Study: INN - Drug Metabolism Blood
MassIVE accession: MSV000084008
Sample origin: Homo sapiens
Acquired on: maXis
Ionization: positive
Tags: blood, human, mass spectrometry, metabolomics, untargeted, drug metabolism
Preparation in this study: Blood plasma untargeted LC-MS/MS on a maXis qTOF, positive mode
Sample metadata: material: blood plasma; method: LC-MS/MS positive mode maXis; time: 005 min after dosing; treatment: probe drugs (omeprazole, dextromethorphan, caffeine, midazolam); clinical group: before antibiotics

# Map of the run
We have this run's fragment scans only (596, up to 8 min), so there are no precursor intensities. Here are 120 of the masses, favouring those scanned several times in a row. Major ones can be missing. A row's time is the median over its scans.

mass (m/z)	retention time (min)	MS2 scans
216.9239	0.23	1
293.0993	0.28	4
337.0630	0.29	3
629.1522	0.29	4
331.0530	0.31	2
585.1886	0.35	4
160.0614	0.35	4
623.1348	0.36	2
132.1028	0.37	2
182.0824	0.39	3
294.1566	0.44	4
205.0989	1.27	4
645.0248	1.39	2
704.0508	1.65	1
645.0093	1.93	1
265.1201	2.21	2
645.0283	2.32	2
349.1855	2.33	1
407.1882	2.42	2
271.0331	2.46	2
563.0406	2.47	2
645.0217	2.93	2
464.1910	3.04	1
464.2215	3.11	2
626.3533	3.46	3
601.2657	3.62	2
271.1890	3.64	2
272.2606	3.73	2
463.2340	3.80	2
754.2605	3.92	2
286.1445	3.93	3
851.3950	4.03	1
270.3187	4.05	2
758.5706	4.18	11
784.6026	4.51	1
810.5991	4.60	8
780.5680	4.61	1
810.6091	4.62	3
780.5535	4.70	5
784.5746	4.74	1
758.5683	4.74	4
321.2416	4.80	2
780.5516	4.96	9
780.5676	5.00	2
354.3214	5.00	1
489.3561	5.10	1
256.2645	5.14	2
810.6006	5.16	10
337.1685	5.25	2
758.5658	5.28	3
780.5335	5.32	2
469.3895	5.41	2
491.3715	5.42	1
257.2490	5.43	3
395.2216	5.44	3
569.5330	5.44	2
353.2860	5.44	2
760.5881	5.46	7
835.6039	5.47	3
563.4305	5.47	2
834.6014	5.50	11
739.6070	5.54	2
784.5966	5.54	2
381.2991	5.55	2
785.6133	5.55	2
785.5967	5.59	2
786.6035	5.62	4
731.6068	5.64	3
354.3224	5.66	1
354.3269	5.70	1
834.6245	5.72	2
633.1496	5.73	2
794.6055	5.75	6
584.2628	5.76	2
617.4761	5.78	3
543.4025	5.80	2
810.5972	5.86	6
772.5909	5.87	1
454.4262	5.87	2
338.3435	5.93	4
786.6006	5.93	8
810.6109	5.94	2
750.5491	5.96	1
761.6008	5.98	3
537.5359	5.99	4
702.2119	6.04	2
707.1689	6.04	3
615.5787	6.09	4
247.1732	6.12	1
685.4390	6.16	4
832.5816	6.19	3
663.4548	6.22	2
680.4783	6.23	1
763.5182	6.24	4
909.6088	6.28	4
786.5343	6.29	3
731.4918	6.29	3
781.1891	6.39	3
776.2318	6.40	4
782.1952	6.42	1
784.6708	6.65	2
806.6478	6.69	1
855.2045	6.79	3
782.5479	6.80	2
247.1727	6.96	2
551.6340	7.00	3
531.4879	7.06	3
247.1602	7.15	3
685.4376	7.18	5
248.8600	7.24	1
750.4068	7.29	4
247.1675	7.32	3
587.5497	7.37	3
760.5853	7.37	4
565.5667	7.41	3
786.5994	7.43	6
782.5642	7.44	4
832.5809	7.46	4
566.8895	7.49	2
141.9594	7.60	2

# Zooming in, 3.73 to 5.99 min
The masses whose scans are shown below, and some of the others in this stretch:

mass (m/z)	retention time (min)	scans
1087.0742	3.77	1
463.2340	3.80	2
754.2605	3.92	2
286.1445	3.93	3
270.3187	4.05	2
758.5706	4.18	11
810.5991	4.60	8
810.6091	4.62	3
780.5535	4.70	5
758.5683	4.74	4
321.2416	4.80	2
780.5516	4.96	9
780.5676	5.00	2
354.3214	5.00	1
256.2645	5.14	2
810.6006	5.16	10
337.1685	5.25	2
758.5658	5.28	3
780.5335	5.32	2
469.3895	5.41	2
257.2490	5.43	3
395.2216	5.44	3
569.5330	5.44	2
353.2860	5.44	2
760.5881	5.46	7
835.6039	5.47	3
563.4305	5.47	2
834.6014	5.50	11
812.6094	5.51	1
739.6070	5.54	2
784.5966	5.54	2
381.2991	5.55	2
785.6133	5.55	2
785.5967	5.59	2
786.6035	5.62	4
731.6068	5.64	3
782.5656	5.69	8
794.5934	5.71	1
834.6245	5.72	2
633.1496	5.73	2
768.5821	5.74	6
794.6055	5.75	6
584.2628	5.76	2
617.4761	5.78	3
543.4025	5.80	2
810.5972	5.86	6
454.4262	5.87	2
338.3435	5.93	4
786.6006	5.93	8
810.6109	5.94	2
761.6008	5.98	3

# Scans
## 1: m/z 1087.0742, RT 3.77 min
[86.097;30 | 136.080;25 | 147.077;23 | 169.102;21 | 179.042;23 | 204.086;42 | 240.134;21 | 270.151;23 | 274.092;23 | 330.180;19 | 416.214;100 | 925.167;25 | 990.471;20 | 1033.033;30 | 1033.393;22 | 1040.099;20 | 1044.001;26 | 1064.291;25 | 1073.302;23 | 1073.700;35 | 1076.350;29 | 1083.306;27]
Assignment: Losses from the precursor: 3 H2O to 1033.033. Small ions: 86.097 C5H12N+.

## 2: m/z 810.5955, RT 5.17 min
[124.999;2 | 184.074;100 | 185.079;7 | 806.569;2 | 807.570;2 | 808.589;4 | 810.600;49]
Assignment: Ion C46H85NO8P+, likely [M+H]+ of C46H84NO8P; structure open. (p = 0.98) Class: Glycerophospholipids.

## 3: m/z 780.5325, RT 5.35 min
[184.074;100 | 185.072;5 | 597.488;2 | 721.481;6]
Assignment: Tentative composition C42H80KNO7P+. This ion alone may not settle the call. (p = 0.57)

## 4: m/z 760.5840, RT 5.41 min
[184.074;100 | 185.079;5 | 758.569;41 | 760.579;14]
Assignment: Level 3: PC 34:1 | C42H82NO8P | [M+H]+.

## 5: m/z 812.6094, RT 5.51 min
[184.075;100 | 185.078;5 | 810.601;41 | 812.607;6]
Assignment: Ion C46H87NO8P+, likely [M+H]+ of C46H86NO8P; structure open. (p = 0.98) Class: Glycerophospholipids.

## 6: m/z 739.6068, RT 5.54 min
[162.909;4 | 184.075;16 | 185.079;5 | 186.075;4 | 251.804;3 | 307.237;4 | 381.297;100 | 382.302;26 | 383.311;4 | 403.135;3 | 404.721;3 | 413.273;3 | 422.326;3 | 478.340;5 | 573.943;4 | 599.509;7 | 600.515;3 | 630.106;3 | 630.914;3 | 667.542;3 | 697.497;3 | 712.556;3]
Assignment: Composition C42H84NaO8+; not identified further. (p = 0.96)

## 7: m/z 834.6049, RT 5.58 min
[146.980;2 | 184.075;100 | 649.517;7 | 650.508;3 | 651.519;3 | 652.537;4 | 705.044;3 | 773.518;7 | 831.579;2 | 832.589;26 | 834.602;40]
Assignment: Tentative composition C46H86NNaO8P+. This ion alone may not settle the call. (p = 0.76)

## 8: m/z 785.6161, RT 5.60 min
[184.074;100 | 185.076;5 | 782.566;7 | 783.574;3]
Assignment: Tentative composition C44H86N2O7P+. This scan alone may not settle the call. (p = 0.77)

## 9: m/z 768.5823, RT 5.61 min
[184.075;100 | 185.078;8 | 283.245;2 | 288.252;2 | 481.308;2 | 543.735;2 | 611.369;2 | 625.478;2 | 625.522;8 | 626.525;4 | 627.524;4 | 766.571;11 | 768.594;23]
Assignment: A weak lead: PC O-36:4, C44H82NO7P, [M+H]+. This scan alone may not settle the call. (p = 0.66)

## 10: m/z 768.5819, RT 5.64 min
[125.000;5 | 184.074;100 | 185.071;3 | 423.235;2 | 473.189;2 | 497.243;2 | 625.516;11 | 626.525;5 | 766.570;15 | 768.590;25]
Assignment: Likely the lipid PC O-36:4 (C44H82NO7P, [M+H]+). This scan alone may not settle the call. (p = 0.71).
Peaks: 125.000 = C2H6O4P+; 626.525 = C37H73NO4P+ (loss of C7H10O3); 768.590 = precursor

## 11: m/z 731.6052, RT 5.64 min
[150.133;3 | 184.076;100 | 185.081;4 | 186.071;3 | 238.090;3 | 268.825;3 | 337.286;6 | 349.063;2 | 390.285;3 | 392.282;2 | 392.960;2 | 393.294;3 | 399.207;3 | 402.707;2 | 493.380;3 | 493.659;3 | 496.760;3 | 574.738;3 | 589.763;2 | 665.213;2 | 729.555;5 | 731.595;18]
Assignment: SM 36:1;O2, C41H83N2O6P, [M+H]+; sphingomyelin by its class-specific fragments. Only the total of carbons and double bonds is known.
Peaks: 184.076 = C12H10NO+

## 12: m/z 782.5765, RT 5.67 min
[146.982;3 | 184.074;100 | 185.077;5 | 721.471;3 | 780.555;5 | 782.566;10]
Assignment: Tentative composition C44H81NO8P+. (p = 0.70) Class: Glycerophospholipids.

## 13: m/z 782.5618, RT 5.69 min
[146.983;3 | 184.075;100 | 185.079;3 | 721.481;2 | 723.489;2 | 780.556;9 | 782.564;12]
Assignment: Tentative composition C44H81NO8P+. (p = 0.70) Class: Glycerophospholipids.

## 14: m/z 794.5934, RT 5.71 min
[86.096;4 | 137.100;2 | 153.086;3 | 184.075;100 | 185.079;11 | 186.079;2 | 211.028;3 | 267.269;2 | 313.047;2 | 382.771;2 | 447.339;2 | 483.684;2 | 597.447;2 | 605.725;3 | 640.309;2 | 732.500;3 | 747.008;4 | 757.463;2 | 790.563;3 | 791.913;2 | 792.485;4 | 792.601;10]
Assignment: Tentative composition C46H83NO7P+. The selected precursor is its M+2 isotope peak. (p = 0.53)

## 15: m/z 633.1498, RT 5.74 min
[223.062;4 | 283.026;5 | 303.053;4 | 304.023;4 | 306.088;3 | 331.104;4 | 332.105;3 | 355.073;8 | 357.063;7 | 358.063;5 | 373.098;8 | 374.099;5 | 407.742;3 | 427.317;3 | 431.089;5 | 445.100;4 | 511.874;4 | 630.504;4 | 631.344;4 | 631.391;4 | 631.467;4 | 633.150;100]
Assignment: Tentative composition C27H30NaO16+. This ion alone may not settle the call. (p = 0.77).
Peaks: 223.062 = C11H11O5+; 331.104 = C14H19O9+; 633.150 = precursor

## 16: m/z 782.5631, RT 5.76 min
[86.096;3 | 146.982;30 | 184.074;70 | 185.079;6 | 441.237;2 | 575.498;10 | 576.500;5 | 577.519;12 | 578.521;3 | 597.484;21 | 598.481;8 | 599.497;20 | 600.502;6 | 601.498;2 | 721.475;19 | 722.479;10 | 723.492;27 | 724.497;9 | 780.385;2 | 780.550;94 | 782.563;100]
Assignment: Tentative composition C42H82NNaO8P+. (p = 0.86). Class: Glycerophospholipids.
Peaks: 723.492 = C39H73NaO8P+ (loss of C3H9N); 782.563 = precursor

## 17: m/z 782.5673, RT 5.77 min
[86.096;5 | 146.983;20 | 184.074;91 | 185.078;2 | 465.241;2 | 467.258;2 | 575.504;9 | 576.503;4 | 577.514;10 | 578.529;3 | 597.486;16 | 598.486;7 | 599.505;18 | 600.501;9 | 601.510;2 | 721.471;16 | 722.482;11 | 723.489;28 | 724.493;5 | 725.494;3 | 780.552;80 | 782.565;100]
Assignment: Tentative composition C44H81NO8P+. (p = 0.70). Class: Glycerophospholipids.
Peaks: 86.096 = C5H12N+; 146.983 = C4H4O4P+; 575.504 = C37H67O4+; 599.505 = C39H67O4+ (loss of C5H14NO4P); 600.501 = C38H66NO4+ (loss of C6H15O4P); 723.489 = C41H72O8P+ (loss of C3H9N); 782.565 = precursor

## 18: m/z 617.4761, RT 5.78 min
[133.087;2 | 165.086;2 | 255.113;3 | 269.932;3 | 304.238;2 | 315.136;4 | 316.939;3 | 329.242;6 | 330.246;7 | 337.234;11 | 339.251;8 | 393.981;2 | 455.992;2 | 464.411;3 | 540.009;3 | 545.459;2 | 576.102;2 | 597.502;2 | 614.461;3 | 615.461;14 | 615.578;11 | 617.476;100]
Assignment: Tentative composition C36H66NaO6+. This scan alone may not settle the call.

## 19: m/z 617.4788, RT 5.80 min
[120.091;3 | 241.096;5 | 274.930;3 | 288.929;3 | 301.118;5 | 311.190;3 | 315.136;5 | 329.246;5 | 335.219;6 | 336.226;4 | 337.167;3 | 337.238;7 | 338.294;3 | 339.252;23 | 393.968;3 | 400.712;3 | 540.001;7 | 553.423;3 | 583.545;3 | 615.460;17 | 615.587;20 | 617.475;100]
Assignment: Tentative composition C36H66NaO6+. This scan alone may not settle the call.

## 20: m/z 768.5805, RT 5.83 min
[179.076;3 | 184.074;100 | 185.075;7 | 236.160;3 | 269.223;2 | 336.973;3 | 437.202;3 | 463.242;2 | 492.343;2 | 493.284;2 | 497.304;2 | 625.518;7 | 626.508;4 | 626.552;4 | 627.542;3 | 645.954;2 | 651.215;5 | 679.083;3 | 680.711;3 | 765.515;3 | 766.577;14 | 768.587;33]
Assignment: Tentative composition C44H81NO7P+. The selected precursor is its M+2 isotope peak. (p = 0.51)

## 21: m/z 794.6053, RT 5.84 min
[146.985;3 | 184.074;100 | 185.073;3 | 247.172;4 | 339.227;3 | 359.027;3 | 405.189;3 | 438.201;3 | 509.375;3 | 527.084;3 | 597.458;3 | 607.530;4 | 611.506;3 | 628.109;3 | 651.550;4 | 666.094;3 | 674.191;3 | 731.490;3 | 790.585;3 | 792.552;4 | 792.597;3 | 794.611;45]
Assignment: Ion C46H85NO7P+, likely [M+H]+ of C46H84NO7P; structure open. (p = 0.97). Class: Glycerophospholipids.
Peaks: 247.172 = C16H23O2+; 794.611 = precursor

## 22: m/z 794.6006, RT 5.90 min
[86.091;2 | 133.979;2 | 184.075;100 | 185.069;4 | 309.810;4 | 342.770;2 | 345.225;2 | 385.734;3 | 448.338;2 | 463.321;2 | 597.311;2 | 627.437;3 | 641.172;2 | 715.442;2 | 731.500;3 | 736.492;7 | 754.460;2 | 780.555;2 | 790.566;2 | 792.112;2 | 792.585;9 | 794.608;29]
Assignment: A weak lead: PC O-38:5, C46H84NO7P, [M+H]+. (p = 0.58)

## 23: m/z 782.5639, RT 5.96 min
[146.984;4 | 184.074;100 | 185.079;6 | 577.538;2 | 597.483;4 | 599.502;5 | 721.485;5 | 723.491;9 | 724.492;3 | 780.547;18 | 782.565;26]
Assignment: Tentative composition C44H81NO8P+. (p = 0.70). Class: Glycerophospholipids.
Peaks: 146.984 = C4H4O4P+; 723.491 = C41H72O8P+ (loss of C3H9N); 782.565 = precursor

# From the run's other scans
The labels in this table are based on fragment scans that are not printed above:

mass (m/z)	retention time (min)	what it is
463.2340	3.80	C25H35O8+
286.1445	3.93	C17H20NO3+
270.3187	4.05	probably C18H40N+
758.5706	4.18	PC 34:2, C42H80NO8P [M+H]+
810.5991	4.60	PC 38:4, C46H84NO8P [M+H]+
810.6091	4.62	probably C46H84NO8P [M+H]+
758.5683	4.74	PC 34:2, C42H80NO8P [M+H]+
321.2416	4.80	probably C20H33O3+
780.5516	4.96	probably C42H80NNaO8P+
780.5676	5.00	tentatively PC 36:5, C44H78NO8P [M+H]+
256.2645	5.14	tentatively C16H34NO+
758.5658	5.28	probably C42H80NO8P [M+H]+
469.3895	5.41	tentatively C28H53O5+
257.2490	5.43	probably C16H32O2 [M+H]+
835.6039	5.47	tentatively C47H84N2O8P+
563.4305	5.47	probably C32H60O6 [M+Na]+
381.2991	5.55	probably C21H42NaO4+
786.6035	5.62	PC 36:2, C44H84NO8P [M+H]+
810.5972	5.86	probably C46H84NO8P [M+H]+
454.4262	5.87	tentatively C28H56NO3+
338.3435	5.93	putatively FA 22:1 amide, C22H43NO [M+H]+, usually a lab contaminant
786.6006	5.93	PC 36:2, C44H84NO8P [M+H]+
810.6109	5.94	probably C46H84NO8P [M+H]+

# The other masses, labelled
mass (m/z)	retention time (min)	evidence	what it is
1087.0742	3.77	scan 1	unknown
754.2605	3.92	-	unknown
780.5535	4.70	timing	probably [M+Na]+ of the molecule that gives 758.5683 (PC 34:2)
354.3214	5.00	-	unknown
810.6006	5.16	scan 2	probably C46H84NO8P [M+H]+
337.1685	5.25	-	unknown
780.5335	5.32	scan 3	tentatively C42H80KNO7P+
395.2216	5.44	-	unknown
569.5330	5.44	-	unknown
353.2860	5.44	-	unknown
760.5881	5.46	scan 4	PC 34:1, C42H82NO8P [M+H]+
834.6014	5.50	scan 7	tentatively C46H86NNaO8P+
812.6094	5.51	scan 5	probably C46H86NO8P [M+H]+
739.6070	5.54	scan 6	C42H84NaO8+
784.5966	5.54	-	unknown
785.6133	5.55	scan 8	tentatively C44H86N2O7P+
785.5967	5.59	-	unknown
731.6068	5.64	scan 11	SM 36:1;O2, C41H83N2O6P [M+H]+
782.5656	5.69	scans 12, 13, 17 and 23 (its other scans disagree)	tentatively C44H81NO8P+
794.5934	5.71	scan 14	perhaps an isotope peak of C46H83NO7P+
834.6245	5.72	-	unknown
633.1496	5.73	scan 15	tentatively C27H30NaO16+
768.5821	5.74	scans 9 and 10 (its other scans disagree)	likely PC O-36:4, C44H82NO7P [M+H]+
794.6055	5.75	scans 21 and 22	tentatively PC O-38:5, C46H84NO7P [M+H]+
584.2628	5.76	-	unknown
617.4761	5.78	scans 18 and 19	tentatively C36H66NaO6+
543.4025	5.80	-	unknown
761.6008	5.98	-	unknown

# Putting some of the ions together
- At 4.74 min, 2 masses probably come from one molecule, PC 34:2 (C42H80NO8P): 758.5683 [M+H]+ and 780.5535 [M+Na]+.